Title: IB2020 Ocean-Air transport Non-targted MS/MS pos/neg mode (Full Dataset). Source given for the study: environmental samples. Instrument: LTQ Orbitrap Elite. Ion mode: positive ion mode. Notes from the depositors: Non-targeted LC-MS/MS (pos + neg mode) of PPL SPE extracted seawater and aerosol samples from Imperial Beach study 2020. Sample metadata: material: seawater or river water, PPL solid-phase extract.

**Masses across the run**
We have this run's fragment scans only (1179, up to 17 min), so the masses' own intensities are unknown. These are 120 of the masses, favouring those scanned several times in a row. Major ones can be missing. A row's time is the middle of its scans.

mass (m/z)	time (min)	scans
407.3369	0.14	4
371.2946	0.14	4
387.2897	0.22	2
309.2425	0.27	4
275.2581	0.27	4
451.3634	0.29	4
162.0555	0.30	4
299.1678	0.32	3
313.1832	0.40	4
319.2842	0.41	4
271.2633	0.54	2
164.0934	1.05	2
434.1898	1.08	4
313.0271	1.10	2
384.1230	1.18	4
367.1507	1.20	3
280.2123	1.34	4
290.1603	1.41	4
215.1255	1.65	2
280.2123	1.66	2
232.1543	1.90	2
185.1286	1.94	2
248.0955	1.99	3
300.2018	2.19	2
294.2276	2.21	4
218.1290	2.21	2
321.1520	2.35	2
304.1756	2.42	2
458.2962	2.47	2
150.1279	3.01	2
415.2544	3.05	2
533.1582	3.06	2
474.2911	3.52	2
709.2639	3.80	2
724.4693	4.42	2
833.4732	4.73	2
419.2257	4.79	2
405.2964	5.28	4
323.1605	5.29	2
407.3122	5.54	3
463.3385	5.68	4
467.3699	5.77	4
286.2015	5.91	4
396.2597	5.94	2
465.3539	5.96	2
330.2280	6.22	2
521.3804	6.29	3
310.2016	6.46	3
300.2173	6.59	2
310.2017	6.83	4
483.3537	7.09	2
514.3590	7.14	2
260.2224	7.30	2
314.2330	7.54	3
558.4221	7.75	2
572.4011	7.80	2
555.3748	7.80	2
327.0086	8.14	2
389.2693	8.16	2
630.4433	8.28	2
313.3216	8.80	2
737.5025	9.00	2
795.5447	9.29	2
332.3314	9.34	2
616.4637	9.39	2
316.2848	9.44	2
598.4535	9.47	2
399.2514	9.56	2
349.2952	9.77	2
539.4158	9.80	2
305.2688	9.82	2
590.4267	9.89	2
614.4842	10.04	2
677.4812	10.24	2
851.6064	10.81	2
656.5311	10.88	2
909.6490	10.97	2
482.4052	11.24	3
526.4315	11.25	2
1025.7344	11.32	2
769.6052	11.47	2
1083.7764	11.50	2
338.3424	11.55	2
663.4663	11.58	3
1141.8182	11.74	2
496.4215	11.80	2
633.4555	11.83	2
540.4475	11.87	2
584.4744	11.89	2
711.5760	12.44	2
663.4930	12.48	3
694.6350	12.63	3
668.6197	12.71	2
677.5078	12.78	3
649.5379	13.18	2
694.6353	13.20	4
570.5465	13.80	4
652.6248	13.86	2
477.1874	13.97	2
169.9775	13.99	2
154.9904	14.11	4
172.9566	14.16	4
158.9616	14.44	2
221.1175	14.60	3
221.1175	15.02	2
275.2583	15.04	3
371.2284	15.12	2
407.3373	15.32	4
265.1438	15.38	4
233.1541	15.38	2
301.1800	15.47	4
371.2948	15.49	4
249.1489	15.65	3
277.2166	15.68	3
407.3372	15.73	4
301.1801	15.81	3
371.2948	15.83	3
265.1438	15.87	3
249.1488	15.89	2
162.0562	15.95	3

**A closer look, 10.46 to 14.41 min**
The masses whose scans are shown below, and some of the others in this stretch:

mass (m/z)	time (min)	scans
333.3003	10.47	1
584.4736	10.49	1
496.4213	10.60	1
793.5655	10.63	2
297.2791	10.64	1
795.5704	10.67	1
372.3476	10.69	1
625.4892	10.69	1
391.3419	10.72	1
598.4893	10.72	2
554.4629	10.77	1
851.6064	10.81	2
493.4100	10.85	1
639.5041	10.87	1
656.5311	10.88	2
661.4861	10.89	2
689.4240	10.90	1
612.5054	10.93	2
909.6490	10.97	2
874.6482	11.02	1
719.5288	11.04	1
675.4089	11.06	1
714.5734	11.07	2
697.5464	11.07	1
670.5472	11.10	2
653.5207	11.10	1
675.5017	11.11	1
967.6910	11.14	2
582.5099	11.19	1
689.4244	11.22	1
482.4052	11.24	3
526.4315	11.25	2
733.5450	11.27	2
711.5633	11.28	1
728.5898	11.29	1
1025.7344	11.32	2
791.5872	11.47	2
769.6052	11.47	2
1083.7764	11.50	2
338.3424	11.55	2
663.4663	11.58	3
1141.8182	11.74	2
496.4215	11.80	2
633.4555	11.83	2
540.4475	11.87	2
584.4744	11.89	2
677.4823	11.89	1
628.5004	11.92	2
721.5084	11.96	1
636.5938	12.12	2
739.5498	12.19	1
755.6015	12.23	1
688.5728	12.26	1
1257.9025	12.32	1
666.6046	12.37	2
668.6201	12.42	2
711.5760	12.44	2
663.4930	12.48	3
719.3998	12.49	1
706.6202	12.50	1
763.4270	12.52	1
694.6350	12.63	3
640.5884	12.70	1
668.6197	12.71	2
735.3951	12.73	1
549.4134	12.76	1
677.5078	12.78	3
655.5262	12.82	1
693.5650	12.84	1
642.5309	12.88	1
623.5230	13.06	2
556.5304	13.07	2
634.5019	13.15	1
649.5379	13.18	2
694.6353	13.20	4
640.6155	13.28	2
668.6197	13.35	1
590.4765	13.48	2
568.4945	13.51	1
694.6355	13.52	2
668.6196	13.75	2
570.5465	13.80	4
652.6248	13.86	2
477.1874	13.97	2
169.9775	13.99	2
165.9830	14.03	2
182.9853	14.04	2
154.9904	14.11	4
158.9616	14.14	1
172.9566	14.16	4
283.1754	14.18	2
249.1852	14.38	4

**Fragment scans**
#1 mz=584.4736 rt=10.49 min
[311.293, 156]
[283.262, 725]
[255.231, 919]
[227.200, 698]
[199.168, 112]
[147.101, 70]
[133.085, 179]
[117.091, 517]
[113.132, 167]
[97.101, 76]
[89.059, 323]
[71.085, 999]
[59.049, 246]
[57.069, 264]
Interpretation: Best ion formula, uncertain: C30H66NO9+. Confidence 0.58.
Assigned peaks: m/z 311.293 C20H39O2+; m/z 283.262 C18H35O2+; m/z 255.231 C16H31O2+; m/z 227.200 C14H27O2+; m/z 199.168 C12H23O2+; m/z 147.101 C7H15O3+; m/z 133.085 C6H13O3+; m/z 117.091 C6H13O2+; m/z 113.132 C8H17+; m/z 97.101 C7H13+; m/z 89.059 C4H9O2+; m/z 71.085 C5H11+; m/z 59.049 C3H7O+; m/z 57.069 C4H9+

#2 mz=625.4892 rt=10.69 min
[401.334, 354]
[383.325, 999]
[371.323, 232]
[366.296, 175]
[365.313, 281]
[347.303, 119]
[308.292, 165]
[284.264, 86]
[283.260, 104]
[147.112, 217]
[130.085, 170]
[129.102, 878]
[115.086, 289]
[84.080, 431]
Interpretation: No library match. Formula: undetermined. Low-mass fragments fit 147.112 C6H15N2O2+, 129.102 C6H13N2O+, 115.086 C5H11N2O+, 84.080 C5H10N+. Commonly read as 84.080 (lysine or pipecolate immonium), though other structures fit.

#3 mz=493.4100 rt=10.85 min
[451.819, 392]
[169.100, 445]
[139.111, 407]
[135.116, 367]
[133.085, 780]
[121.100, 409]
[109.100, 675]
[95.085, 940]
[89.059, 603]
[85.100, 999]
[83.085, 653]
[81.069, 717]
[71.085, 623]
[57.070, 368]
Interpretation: Best ion formula, uncertain: C27H57O7+. This ion alone may not settle the call. Confidence 0.87.
Assigned peaks: m/z 169.100 C13H13+; m/z 139.111 C9H15O+; m/z 135.116 C10H15+; m/z 121.100 C9H13+; m/z 109.100 C8H13+; m/z 95.085 C7H11+; m/z 85.100 C6H13+; m/z 83.085 C6H11+; m/z 81.069 C6H9+; m/z 71.085 C5H11+; m/z 57.070 C4H9+

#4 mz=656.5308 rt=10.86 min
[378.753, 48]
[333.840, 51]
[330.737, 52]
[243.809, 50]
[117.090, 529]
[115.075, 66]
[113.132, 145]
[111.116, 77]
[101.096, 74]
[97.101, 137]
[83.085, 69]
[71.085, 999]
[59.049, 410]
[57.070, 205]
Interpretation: Ion C34H74NO10+, likely [M+NH4]+ of C34H70O10; structure open. Confidence 0.82. Class: Organooxygen compounds.
Assigned peaks: m/z 117.090 C6H13O2+; m/z 115.075 C6H11O2+; m/z 113.132 C8H17+; m/z 111.116 C8H15+; m/z 101.096 C6H13O+; m/z 97.101 C7H13+; m/z 83.085 C6H11+; m/z 71.085 C5H11+; m/z 59.049 C3H7O+; m/z 57.070 C4H9+

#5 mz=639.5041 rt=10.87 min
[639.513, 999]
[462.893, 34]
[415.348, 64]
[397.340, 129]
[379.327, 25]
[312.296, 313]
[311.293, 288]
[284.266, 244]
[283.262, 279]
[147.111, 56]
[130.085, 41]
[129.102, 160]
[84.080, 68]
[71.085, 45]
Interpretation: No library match. Formula: undetermined. Low-mass fragments fit 129.102 C6H13N2O+, 84.080 C5H10N+, 71.085 C5H11+. Commonly read as 84.080 (lysine or pipecolate immonium), though other structures fit.

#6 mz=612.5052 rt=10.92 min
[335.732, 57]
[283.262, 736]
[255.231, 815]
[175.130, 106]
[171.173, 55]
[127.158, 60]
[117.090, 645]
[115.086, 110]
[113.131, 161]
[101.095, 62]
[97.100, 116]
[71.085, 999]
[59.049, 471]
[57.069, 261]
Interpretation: Ion C32H70NO9+, likely [M+NH4]+ of C32H66O9; structure open. Confidence 0.97. Class: Organooxygen compounds.
Assigned peaks: m/z 283.262 C18H35O2+; m/z 255.231 C16H31O2+; m/z 171.173 C11H23O+; m/z 117.090 C6H13O2+; m/z 113.131 C8H17+; m/z 101.095 C6H13O+; m/z 97.100 C7H13+; m/z 71.085 C5H11+; m/z 59.049 C3H7O+; m/z 57.069 C4H9+
Possible structures for C32H66O9 [M+NH4]+ (probability): CCCCCCCCOCC(C)OCC(C)OCC(C)OCC(C)OCC(C)OCC(C)OCC(C)OCC(C)O (in silico), p=0.19; not listed, p=0.81

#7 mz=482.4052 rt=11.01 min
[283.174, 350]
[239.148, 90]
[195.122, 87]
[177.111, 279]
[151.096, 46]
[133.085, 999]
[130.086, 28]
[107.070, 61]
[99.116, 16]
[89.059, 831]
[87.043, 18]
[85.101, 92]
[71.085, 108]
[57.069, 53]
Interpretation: Ion C25H56NO7+, likely [M+NH4]+ of C25H52O7; structure open. Confidence 0.88. Class: Organooxygen compounds.
Assigned peaks: m/z 283.174 C12H27O7+; m/z 239.148 C10H23O6+; m/z 195.122 C8H19O5+; m/z 151.096 C6H15O4+; m/z 107.070 C4H11O3+; m/z 85.101 C6H13+; m/z 71.085 C5H11+; m/z 57.069 C4H9+
Possible structures for C25H52O7 [M+NH4]+ (probability): CCCCCCCCCCCCCOCCOCCOCCOCCOCCOCCO, p=0.27; CCCCCCCCCCCC(C)OCCOCCOCCOCCOCCOCCO (in silico), p=0.08; not listed, p=0.65

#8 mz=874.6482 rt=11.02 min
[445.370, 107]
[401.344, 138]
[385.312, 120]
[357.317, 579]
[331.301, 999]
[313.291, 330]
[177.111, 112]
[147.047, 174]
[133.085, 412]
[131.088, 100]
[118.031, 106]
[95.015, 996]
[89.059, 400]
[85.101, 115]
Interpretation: Best ion formula, uncertain: C44H92NO15+. A better scan would help confirm this.

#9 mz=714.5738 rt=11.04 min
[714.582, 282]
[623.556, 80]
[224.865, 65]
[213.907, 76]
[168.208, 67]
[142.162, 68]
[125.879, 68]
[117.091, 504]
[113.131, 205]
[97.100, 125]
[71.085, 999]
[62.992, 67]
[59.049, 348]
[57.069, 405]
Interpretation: Ion C37H80NO11+, likely [M+NH4]+ of C37H76O11; structure open. Confidence 0.72. Class: Organooxygen compounds.
Assigned peaks: m/z 117.091 C6H13O2+; m/z 113.131 C8H17+; m/z 97.100 C7H13+; m/z 71.085 C5H11+; m/z 59.049 C3H7O+; m/z 57.069 C4H9+

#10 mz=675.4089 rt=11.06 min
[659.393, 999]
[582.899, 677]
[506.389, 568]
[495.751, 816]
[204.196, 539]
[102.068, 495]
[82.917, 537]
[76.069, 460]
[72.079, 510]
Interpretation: Best ion formula, uncertain: C36H60NaO10+. A better scan would help confirm this.

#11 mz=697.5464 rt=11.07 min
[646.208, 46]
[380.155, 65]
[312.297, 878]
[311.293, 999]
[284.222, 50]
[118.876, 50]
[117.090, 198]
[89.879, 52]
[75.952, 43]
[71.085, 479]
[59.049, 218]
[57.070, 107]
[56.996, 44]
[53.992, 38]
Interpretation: Appears at about the same time as scan 9, and together they fit one molecule, C37H76O11, as [M+NH4]+ there and [M+H]+ here. That would make the ion C37H77O11+.
Assigned peaks: m/z 311.293 C20H39O2+; m/z 117.090 C6H13O2+; m/z 71.085 C5H11+; m/z 59.049 C3H7O+; m/z 57.070 C4H9+

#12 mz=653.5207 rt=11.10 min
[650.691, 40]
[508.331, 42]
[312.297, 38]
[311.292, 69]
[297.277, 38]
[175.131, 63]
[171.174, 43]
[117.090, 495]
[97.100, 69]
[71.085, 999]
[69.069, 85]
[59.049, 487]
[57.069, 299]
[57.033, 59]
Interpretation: Ion C35H73O10+, likely [M+H]+ of C35H72O10; structure open. Confidence 0.77.
Assigned peaks: m/z 175.131 C9H19O3+; m/z 171.174 C11H23O+; m/z 117.090 C6H13O2+; m/z 97.100 C7H13+; m/z 71.085 C5H11+; m/z 69.069 C5H9+; m/z 59.049 C3H7O+; m/z 57.069 C4H9+; m/z 57.033 C3H5O+
Possible structures for C35H72O10 [M+H]+ (probability): CCCCCCCCOCC(C)OCC(C)OCC(C)OCC(C)OCC(C)OCC(C)OCC(C)OCC(C)OCC(C)O (in silico), p=0.13; not listed, p=0.87

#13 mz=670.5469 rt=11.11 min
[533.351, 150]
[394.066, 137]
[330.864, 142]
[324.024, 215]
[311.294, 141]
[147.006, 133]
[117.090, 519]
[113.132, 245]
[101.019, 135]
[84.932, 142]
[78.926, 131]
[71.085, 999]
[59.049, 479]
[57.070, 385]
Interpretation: Appears at about the same time as scan 12, and the two masses fit one molecule, C35H72O10, as [M+H]+ there and [M+NH4]+ here. So this ion is probably C35H76NO10+.
Assigned peaks: m/z 311.294 C20H39O2+; m/z 117.090 C6H13O2+; m/z 113.132 C8H17+; m/z 71.085 C5H11+; m/z 59.049 C3H7O+; m/z 57.070 C4H9+

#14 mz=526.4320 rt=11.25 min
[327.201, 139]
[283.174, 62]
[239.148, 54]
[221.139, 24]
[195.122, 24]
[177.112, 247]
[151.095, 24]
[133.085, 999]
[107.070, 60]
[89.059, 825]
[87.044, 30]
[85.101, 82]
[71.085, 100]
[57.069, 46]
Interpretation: Ion C27H60NO8+, likely [M+NH4]+ of C27H56O8; structure open. Confidence 0.98. Class: Organooxygen compounds.
Assigned peaks: m/z 327.201 C14H31O8+; m/z 283.174 C12H27O7+; m/z 239.148 C10H23O6+; m/z 107.070 C4H11O3+; m/z 85.101 C6H13+; m/z 71.085 C5H11+; m/z 57.069 C4H9+
Possible structures for C27H56O8 [M+NH4]+ (probability): CCCCCCCCCCCCCOCCOCCOCCOCCOCCOCCOCCO, p=0.19; CCCCCCCCCCCC(C)OCCOCCOCCOCCOCCOCCOCCO (in silico), p=0.10; not listed, p=0.71

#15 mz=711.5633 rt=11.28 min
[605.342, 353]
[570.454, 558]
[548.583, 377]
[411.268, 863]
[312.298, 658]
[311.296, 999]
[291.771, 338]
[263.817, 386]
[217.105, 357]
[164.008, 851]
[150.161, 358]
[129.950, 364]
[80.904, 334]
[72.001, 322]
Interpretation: Best ion formula, uncertain: C38H79O11+. This ion alone may not settle the call.

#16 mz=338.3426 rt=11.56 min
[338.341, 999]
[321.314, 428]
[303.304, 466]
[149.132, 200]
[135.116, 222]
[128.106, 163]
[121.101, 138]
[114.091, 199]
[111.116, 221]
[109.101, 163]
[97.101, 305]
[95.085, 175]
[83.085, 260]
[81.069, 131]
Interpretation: [M+H]+ of FA 22:1 amide, C22H43NO; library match, given at the level the spectrum supports. Compound class: fatty acid amide.
Assigned peaks: m/z 338.341 C22H44NO+ precursor; m/z 321.314 C22H41O+ (loss of NH3); m/z 303.304 C22H39+ (loss of H2O + NH3); m/z 149.132 C11H17+; m/z 135.116 C10H15+; m/z 128.106 C7H14NO+; m/z 121.101 C9H13+; m/z 114.091 C6H12NO+; m/z 111.116 C8H15+; m/z 109.101 C8H13+; m/z 97.101 C7H13+; m/z 95.085 C7H11+; m/z 83.085 C6H11+; m/z 81.069 C6H9+

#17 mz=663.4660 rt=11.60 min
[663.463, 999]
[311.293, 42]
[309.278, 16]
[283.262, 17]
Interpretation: Ion C33H68NaO11+, likely [M+Na]+ of C33H68O11; structure open. This ion alone may not settle the call. Confidence 0.76.
Assigned peaks: m/z 663.463 C33H68NaO11+ precursor; m/z 311.293 C20H39O2+; m/z 309.278 C20H37O2+; m/z 283.262 C18H35O2+

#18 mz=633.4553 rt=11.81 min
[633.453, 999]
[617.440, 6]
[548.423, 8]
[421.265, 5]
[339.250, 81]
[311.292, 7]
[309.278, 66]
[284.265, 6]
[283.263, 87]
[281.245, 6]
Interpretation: Ion C32H66NaO10+, likely [M+Na]+ of C32H66O10; structure open. This ion alone may not settle the call. Confidence 0.76.
Assigned peaks: m/z 633.453 C32H66NaO10+ precursor; m/z 339.250 C18H36NaO4+; m/z 309.278 C20H37O2+; m/z 283.263 C18H35O2+; m/z 281.245 C16H34NaO2+

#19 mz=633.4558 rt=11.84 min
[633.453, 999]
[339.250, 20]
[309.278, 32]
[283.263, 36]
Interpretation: Ion C32H66NaO10+, likely [M+Na]+ of C32H66O10; structure open. Confidence 0.92. Class: Organooxygen compounds. This ion alone may not settle the call.
Assigned peaks: m/z 633.453 C32H66NaO10+ precursor; m/z 339.250 C18H36NaO4+; m/z 309.278 C20H37O2+; m/z 283.263 C18H35O2+

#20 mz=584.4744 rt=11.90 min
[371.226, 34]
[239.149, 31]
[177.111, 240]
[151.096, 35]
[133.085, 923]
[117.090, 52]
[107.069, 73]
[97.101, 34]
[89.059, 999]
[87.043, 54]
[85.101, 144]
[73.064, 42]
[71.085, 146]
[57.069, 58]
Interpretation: [M+NH4]+ of C30H62O9; a weak lead is CCCCCCCCCCCCCCOCCOCCOCCOCCOCCOCCOCCOCCO or something close to it. Confidence 0.57. Class: Organooxygen compounds.
Assigned peaks: m/z 177.111 C8H17O4+; m/z 133.085 C6H13O3+; m/z 117.090 C6H13O2+; m/z 107.069 C4H11O3+; m/z 89.059 C4H9O2+; m/z 87.043 C4H7O2+; m/z 85.101 C6H13+; m/z 73.064 C4H9O+; m/z 71.085 C5H11+; m/z 57.069 C4H9+

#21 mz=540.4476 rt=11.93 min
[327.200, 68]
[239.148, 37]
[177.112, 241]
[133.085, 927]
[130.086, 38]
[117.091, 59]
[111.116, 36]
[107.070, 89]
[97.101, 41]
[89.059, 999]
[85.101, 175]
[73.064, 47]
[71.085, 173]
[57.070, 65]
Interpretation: [M+NH4]+ of C28H58O8; a weak lead is CCCCCCCCCCCCCCOCCOCCOCCOCCOCCOCCOCCO or something close to it. Confidence 0.52. Class: Organooxygen compounds.
Assigned peaks: m/z 327.200 C14H31O8+; m/z 117.091 C6H13O2+; m/z 107.070 C4H11O3+; m/z 97.101 C7H13+; m/z 85.101 C6H13+; m/z 73.064 C4H9O+; m/z 71.085 C5H11+; m/z 57.070 C4H9+
Possible structures for C28H58O8 [M+NH4]+ (probability): CCCCCCCCCCCCCCOCCOCCOCCOCCOCCOCCOCCO, p=0.32; not listed, p=0.68

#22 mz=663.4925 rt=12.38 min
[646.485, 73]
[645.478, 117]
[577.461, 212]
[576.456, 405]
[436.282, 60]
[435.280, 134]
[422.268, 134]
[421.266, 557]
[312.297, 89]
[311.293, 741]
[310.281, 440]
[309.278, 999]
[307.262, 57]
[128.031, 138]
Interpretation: Ion C36H68N2NaO7+, likely [M+Na]+ of C36H68N2O7; structure open. Confidence 0.94. Class: Carboxylic acids and derivatives.
Assigned peaks: m/z 645.478 C36H66N2NaO6+ (loss of H2O); m/z 576.456 C33H63NNaO5+ (loss of C3H5NO2); m/z 435.280 C22H40N2NaO5+; m/z 421.266 C21H38N2NaO5+; m/z 311.293 C20H39O2+; m/z 309.278 C20H37O2+; m/z 307.262 C20H35O2+; m/z 128.031 C3H7NNaO3+
Possible structures for C36H68N2O7 [M+Na]+ (probability): CC(C)CCCCCCCCCCCC(=O)OC(CCCCCCCCCCC(C)C)CC(=O)NCC(=O)NC(CO)C(=O)O, p=0.16; NAGlySer 15:0/16:0, CCCCCCCCCCCCCCC(=O)OC(CCCCCCCC)CCCCCCC(=O)NCC(=O)NC(CO)C(=O)O, p=0.05; CC(C)CCCCCCCCCCCC(CC(=O)NCC(=O)NC(CO)C(=O)O)OC(=O)CCCCCCCCCCC(C)C (in silico), p=0.05; CCCCCCCCCCCCCC(=O)OC(CCCCCCCC)CCCCCCCC(=O)NCC(=O)NC(CO)C(=O)O, p=0.05; CCCCCCCCCCCCC(=O)OC(CCCCCCCCC)CCCCCCCC(=O)NCC(=O)NC(CO)C(=O)O, p=0.04; not listed, p=0.65

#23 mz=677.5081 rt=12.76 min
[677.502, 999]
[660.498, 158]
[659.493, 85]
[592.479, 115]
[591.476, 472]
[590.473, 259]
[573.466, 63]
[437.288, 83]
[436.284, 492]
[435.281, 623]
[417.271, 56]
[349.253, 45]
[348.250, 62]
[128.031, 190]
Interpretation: Ion C37H70N2NaO7+, likely [M+Na]+ of C37H70N2O7; structure open.

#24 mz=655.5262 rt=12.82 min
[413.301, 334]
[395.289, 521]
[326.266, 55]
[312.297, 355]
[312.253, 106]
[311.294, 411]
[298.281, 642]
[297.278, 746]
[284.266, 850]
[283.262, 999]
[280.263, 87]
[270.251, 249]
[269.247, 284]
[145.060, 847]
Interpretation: Appears at about the same time as scan 23, and the two masses fit one molecule, C37H70N2O7, as [M+Na]+ there and [M+H]+ here. [M+H]+ of C37H70N2O7; a weak lead is CC(C)CCCCCCCCCCCC(=O)OC(CCCCCCCCCCCC(C)C)CC(=O)NCC(=O)NC(CO)C(=O)O or something close to it. Confidence 0.52. Class: Carboxylic acids and derivatives.
Assigned peaks: m/z 413.301 C22H41N2O5+; m/z 395.289 C22H39N2O4+; m/z 312.253 C18H34NO3+; m/z 311.294 C20H39O2+; m/z 297.278 C19H37O2+; m/z 283.262 C18H35O2+; m/z 280.263 C18H34NO+; m/z 269.247 C17H33O2+; m/z 145.060 C5H9N2O3+
Possible structures for C37H70N2O7 [M+H]+ (probability): CC(C)CCCCCCCCCCCC(=O)OC(CCCCCCCCCCCC(C)C)CC(=O)NCC(=O)NC(CO)C(=O)O, p=0.29; NAGlySer 15:0/17:0, CCCCCCCCCCCCCCC(=O)OC(CCCCCCCC)CCCCCCCC(=O)NCC(=O)NC(CO)C(=O)O, p=0.06; not listed, p=0.65

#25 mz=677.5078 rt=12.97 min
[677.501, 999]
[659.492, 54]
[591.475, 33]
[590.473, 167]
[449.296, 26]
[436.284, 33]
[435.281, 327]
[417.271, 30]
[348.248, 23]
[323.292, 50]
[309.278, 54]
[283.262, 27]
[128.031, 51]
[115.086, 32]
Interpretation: Comes out with scan 24, and together they fit one molecule, C37H70N2O7, as [M+H]+ there and [M+Na]+ here. So this ion is probably C37H70N2NaO7+.
Assigned peaks: m/z 677.501 C37H70N2NaO7+ precursor; m/z 590.473 C34H65NNaO5+ (loss of C3H5NO2); m/z 449.296 C23H42N2NaO5+; m/z 435.281 C22H40N2NaO5+; m/z 417.271 C22H38N2NaO4+; m/z 323.292 C19H40NaO2+; m/z 309.278 C20H37O2+; m/z 283.262 C18H35O2+; m/z 128.031 C3H7NNaO3+; m/z 115.086 C5H11N2O+
Possible structures for C37H70N2O7 [M+Na]+ (probability): CC(C)CCCCCCCCCCCC(=O)OC(CCCCCCCCCCCC(C)C)CC(=O)NCC(=O)NC(CO)C(=O)O, p=0.48; NAGlySer 15:0/17:0, CCCCCCCCCCCCCCC(=O)OC(CCCCCCCC)CCCCCCCC(=O)NCC(=O)NC(CO)C(=O)O, p=0.07; CCCC(C)CCCCCCCCCC(CC(=O)NCC(=O)NC(CO)C(=O)O)OC(=O)CCCCCCCCCCCC(C)C, p=0.05; not listed, p=0.40

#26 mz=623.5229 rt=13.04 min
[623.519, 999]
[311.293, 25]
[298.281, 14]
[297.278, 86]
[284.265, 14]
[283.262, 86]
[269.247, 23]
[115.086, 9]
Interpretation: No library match. Formula candidates: C38H71O6+, score 0.22; C36H72NaO6+, score 0.16. Low-mass fragments fit 115.086 C5H11N2O+.

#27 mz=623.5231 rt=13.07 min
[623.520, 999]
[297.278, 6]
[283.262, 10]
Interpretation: Best ion formula, uncertain: C36H72NaO6+. This ion alone may not settle the call. Confidence 0.75.
Assigned peaks: m/z 623.520 C36H72NaO6+ precursor; m/z 297.278 C19H37O2+; m/z 283.262 C18H35O2+

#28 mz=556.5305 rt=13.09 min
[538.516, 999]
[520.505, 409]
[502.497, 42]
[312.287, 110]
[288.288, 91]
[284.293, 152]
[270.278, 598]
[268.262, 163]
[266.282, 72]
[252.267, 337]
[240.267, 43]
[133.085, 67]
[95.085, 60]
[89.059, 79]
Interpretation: Ion C34H70NO4+, likely [M+H]+ of C34H69NO4; structure open. Confidence 0.97. Class: Sphingolipids.
Assigned peaks: m/z 538.516 C34H68NO3+ (loss of H2O); m/z 520.505 C34H66NO2+ (loss of 2 H2O); m/z 502.497 C34H64NO+ (loss of 3 H2O); m/z 312.287 C19H38NO2+; m/z 288.288 C17H38NO2+; m/z 284.293 C18H38NO+; m/z 270.278 C17H36NO+; m/z 268.262 C17H34NO+; m/z 266.282 C18H36N+; m/z 252.267 C17H34N+; m/z 240.267 C16H34N+; m/z 95.085 C7H11+

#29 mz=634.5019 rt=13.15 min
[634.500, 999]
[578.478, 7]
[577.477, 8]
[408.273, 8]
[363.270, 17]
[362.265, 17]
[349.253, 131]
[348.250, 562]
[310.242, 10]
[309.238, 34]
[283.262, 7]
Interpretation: [M+Na]+ of C36H69NO6; a weak lead is CC(C)CCCCCCCCCCCC(O)CC(=O)OC(CCCCCCCCCCCC(C)C)CC(=O)NCC(=O)O or something close to it. Confidence 0.51. Class: Carboxylic acids and derivatives.
Assigned peaks: m/z 634.500 C36H69NNaO6+ precursor; m/z 348.250 C19H35NNaO3+; m/z 309.238 C17H34NaO3+

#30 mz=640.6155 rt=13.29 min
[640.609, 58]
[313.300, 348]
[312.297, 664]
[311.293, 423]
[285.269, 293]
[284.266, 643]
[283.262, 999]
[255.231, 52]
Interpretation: Best ion formula, uncertain: C40H80NO4+. The selected precursor is its M+2 isotope peak.

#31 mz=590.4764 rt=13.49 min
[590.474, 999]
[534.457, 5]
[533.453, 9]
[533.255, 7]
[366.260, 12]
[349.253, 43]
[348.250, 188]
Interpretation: Ion C34H65NNaO5+, likely [M+Na]+ of C34H65NO5; structure open. Confidence 0.99. Class: Carboxylic acids and derivatives.
Assigned peaks: m/z 590.474 C34H65NNaO5+ precursor; m/z 366.260 C19H37NNaO4+; m/z 348.250 C19H35NNaO3+
Possible structures for C34H65NO5 [M+Na]+ (probability): CC(C)CCCCCCCCCCCC(=O)OC(CCCCCCCCCCCC(C)C)CC(=O)NCC(=O)O, p=0.49; NAGly 15:0/17:0, CCCCCCCCCCCCCCC(=O)OC(CCCCCCCC)CCCCCCCC(=O)NCC(=O)O, p=0.16; CCCCCCCCCCCCCCC(CC(=O)NCC(=O)O)OC(=O)CCCCCCCCCCCC(C)C, p=0.05; not listed, p=0.30

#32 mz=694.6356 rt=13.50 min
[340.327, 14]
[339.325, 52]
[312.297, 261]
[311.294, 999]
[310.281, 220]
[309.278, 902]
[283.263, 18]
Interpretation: Best ion formula, uncertain: C43H84NO5+. Confidence 0.59.
Assigned peaks: m/z 339.325 C22H43O2+; m/z 311.294 C20H39O2+; m/z 309.278 C20H37O2+
Possible structures for C43H84NO5 [M]+ (probability): CCCCCCCCC=CCCCCCCCC(=O)OCC[N+](C)(CCO)CCOC(=O)CCCCCCCCCCCCCCCCC, p=0.48; not listed, p=0.52

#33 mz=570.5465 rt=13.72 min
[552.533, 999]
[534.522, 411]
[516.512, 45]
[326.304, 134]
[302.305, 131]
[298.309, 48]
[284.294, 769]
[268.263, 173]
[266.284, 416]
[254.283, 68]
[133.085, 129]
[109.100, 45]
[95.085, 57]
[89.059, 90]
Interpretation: Ion C35H72NO4+, likely [M+H]+ of C35H71NO4; structure open. Confidence 0.99.
Assigned peaks: m/z 552.533 C35H70NO3+ (loss of H2O); m/z 534.522 C35H68NO2+ (loss of 2 H2O); m/z 516.512 C35H66NO+ (loss of 3 H2O); m/z 326.304 C20H40NO2+; m/z 302.305 C18H40NO2+; m/z 298.309 C19H40NO+; m/z 284.294 C18H38NO+; m/z 268.263 C17H34NO+; m/z 266.284 C18H36N+; m/z 254.283 C17H36N+; m/z 109.100 C8H13+; m/z 95.085 C7H11+

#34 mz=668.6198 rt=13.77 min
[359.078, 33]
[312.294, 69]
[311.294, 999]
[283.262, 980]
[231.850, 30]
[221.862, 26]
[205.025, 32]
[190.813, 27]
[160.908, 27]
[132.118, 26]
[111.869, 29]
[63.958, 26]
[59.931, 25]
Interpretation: Best ion formula, uncertain: C41H82NO5+.
Assigned peaks: m/z 311.294 C20H39O2+; m/z 283.262 C18H35O2+

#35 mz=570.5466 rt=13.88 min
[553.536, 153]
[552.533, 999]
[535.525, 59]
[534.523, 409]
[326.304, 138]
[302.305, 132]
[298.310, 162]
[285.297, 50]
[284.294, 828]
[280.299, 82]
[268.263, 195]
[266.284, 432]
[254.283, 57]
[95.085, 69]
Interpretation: Ion C35H72NO4+, likely [M+H]+ of C35H71NO4; structure open. Confidence 0.98.
Assigned peaks: m/z 552.533 C35H70NO3+ (loss of H2O); m/z 534.523 C35H68NO2+ (loss of 2 H2O); m/z 326.304 C20H40NO2+; m/z 302.305 C18H40NO2+; m/z 298.310 C19H40NO+; m/z 284.294 C18H38NO+; m/z 280.299 C19H38N+; m/z 268.263 C17H34NO+; m/z 266.284 C18H36N+; m/z 254.283 C17H36N+; m/z 95.085 C7H11+

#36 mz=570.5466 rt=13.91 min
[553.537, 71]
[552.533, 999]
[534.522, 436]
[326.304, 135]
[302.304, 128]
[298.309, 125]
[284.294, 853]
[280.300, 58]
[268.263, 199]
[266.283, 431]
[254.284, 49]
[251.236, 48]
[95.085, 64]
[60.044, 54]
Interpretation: Ion C35H72NO4+, likely [M+H]+ of C35H71NO4; structure open. Confidence 0.99. Class: Sphingolipids.
Assigned peaks: m/z 552.533 C35H70NO3+ (loss of H2O); m/z 534.522 C35H68NO2+ (loss of 2 H2O); m/z 326.304 C20H40NO2+; m/z 302.304 C18H40NO2+; m/z 298.309 C19H40NO+; m/z 284.294 C18H38NO+; m/z 280.300 C19H38N+; m/z 268.263 C17H34NO+; m/z 266.283 C18H36N+; m/z 254.284 C17H36N+; m/z 251.236 C17H31O+; m/z 95.085 C7H11+; m/z 60.044 C2H6NO+

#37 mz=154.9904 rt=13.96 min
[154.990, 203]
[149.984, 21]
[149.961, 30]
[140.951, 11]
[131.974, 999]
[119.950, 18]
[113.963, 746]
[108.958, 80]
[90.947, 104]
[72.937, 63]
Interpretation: Likely inorganic or metal-containing ion. Confidence 0.80.

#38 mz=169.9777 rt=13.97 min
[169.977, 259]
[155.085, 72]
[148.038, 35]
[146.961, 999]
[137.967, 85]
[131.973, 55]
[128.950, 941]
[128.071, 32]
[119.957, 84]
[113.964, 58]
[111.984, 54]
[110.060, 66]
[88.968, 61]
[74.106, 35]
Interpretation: Likely inorganic or metal-containing ion. Confidence 0.80.

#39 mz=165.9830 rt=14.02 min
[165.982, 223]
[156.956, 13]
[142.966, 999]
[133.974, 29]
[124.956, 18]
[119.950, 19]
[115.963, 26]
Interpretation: Likely inorganic or metal-containing ion. Confidence 0.80.

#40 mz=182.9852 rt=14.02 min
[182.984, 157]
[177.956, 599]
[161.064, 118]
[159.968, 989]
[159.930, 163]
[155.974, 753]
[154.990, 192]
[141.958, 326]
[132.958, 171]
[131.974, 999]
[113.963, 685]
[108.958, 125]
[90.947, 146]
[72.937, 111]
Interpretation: Likely inorganic or metal-containing ion. Confidence 0.80.

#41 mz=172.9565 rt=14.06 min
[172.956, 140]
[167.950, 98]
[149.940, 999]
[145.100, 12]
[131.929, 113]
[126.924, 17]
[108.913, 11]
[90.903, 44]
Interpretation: Likely inorganic or metal-containing ion. Confidence 0.80.

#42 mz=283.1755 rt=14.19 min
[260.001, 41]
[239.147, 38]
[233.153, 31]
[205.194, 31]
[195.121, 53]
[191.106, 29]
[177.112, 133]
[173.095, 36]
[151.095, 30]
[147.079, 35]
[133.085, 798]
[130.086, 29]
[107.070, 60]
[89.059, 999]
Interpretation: [M+H]+ of C12H26O7. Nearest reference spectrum Hexaethylene glycol, OCCOCCOCCOCCOCCOCCO; the fit is partial, so an isomer is as likely. Compound class: Organic oxygen compounds / Organooxygen compounds.
Assigned peaks: m/z 195.121 C8H19O5+ (loss of C4H8O2); m/z 177.112 C8H17O4+; m/z 151.095 C6H15O4+; m/z 133.085 C6H13O3+; m/z 89.059 C4H9O2+

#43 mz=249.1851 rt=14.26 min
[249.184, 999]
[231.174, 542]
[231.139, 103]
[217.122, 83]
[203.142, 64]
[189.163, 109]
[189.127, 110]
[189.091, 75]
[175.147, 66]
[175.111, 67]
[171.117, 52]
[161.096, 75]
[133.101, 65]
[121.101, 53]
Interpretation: Composition C16H25O2+; not identified further. Confidence 0.99.
Assigned peaks: m/z 249.184 C16H25O2+ precursor; m/z 231.174 C16H23O+ (loss of H2O); m/z 203.142 C14H19O+ (loss of C2H6O); m/z 189.163 C14H21+ (loss of C2H4O2); m/z 189.127 C13H17O+ (loss of C3H8O); m/z 175.147 C13H19+ (loss of C3H6O2); m/z 175.111 C12H15O+ (loss of C4H10O); m/z 171.117 C13H15+; m/z 161.096 C11H13O+ (loss of C5H12O); m/z 133.101 C10H13+; m/z 121.101 C9H13+

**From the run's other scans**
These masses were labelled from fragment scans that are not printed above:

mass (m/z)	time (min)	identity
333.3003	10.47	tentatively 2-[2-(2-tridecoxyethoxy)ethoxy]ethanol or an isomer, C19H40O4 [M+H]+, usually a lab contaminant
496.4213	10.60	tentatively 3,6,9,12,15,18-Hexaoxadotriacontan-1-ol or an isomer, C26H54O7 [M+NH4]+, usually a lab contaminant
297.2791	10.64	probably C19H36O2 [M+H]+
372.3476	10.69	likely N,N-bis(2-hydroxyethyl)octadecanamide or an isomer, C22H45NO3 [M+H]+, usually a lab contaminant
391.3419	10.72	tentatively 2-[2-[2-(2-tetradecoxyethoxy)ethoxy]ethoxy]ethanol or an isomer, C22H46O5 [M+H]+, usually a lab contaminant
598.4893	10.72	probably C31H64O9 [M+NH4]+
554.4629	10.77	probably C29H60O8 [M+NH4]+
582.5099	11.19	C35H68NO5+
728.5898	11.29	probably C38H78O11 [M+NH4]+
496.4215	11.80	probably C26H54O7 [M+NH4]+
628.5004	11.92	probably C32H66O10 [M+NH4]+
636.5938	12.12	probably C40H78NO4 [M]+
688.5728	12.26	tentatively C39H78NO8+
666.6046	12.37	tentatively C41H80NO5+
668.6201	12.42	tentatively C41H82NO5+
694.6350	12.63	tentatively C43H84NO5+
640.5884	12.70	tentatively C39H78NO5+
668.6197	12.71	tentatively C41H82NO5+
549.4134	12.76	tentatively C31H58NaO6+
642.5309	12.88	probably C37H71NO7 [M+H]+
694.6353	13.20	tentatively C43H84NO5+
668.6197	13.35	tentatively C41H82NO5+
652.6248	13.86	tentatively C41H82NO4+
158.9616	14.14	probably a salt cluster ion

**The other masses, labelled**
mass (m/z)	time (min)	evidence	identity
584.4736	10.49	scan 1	tentatively C30H66NO9+
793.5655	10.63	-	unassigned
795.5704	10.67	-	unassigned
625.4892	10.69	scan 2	unassigned
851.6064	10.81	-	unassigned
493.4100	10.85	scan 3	tentatively C27H57O7+
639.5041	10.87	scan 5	unassigned
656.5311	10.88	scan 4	probably C34H70O10 [M+NH4]+
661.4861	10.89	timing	probably [M+Na]+ of the molecule that gives 656.5311 (C34H70O10)
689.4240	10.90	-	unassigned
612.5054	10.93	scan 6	probably C32H66O9 [M+NH4]+
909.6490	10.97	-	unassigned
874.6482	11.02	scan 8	tentatively C44H92NO15+
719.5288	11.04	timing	probably [M+Na]+ of the molecule that gives 714.5734 (C37H76O11)
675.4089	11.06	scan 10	tentatively C36H60NaO10+
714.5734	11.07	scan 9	probably C37H76O11 [M+NH4]+
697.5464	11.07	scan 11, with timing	probably [M+H]+ of the molecule that gives 714.5734 (C37H76O11)
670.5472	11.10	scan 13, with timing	probably [M+NH4]+ of the molecule that gives 653.5207 (C35H72O10)
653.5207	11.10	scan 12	probably C35H72O10 [M+H]+
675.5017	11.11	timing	probably [M+Na]+ of the molecule that gives 653.5207 (C35H72O10)
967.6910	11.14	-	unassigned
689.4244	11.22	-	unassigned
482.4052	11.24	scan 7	probably C25H52O7 [M+NH4]+
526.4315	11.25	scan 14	probably C27H56O8 [M+NH4]+
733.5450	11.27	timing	probably [M+Na]+ of the molecule that gives 728.5898 (C38H78O11)
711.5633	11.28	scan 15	tentatively C38H79O11+
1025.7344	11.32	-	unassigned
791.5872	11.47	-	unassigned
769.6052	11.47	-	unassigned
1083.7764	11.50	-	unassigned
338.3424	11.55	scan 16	putatively FA 22:1 amide, C22H43NO [M+H]+, usually a lab contaminant
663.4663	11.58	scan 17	probably C33H68O11 [M+Na]+
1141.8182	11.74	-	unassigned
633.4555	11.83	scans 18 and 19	probably C32H66O10 [M+Na]+
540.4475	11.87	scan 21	tentatively CCCCCCCCCCCCCCOCCOCCOCCOCCOCCOCCOCCO or an isomer, C28H58O8 [M+NH4]+, usually a lab contaminant
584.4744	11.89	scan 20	tentatively CCCCCCCCCCCCCCOCCOCCOCCOCCOCCOCCOCCOCCO or an isomer, C30H62O9 [M+NH4]+, usually a lab contaminant
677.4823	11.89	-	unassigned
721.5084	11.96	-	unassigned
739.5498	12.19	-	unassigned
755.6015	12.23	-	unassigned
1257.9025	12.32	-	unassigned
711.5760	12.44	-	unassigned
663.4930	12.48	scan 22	probably C36H68N2O7 [M+Na]+
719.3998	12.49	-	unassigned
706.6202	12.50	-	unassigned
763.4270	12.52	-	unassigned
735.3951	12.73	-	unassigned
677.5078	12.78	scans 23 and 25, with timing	probably [M+Na]+ of the molecule that gives 655.5262 (C37H70N2O7)
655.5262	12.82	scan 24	tentatively CC(C)CCCCCCCCCCCC(=O)OC(CCCCCCCCCCCC(C)C)CC(=O)NCC(=O)NC(CO)C(=O)O or an isomer, C37H70N2O7 [M+H]+
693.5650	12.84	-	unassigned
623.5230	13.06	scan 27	tentatively C36H72NaO6+
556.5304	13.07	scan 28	probably C34H69NO4 [M+H]+
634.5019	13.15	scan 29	tentatively CC(C)CCCCCCCCCCCC(O)CC(=O)OC(CCCCCCCCCCCC(C)C)CC(=O)NCC(=O)O or an isomer, C36H69NO6 [M+Na]+
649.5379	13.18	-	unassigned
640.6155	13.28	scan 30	perhaps an isotope peak of C40H80NO4+
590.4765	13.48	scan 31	probably C34H65NO5 [M+Na]+
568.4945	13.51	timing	probably [M+H]+ of the molecule that gives 590.4765 (C34H65NO5)
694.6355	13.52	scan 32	tentatively C43H84NO5+
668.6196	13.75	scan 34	tentatively C41H82NO5+
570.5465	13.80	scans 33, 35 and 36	probably C35H71NO4 [M+H]+
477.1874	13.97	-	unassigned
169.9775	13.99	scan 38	probably an inorganic or metal-containing ion
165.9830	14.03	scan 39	probably an inorganic or metal-containing ion
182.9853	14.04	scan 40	probably an inorganic or metal-containing ion
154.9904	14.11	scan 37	probably an inorganic or metal-containing ion
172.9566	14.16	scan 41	probably an inorganic or metal-containing ion
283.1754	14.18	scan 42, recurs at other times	tentatively Hexaethylene glycol or an isomer, C12H26O7 [M+H]+, usually a lab contaminant (perhaps background, or a peak's tail)
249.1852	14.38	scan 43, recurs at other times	C16H25O2+ (perhaps background, or a peak's tail)

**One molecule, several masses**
- At 10.88 min, 2 masses probably come from one molecule, C34H70O10: 656.5311 [M+NH4]+ and 661.4861 [M+Na]+.
- At 11.07 min, 3 masses probably come from one molecule, C37H76O11: 714.5734 [M+NH4]+, 697.5464 [M+H]+ and 719.5288 [M+Na]+.
- At 11.10 min, 3 masses probably come from one molecule, C35H72O10: 653.5207 [M+H]+, 675.5017 [M+Na]+ and 670.5472 [M+NH4]+.
- At 11.29 min, 2 masses probably come from one molecule, C38H78O11: 728.5898 [M+NH4]+ and 733.5450 [M+Na]+.
- At 12.82 min, 2 masses probably come from one molecule, tentatively CC(C)CCCCCCCCCCCC(=O)OC(CCCCCCCCCCCC(C)C)CC(=O)NCC(=O)NC(CO)C(=O)O or an isomer (C37H70N2O7): 655.5262 [M+H]+ and 677.5078 [M+Na]+.
- At 13.48 min, 2 masses probably come from one molecule, C34H65NO5: 590.4765 [M+Na]+ and 568.4945 [M+H]+.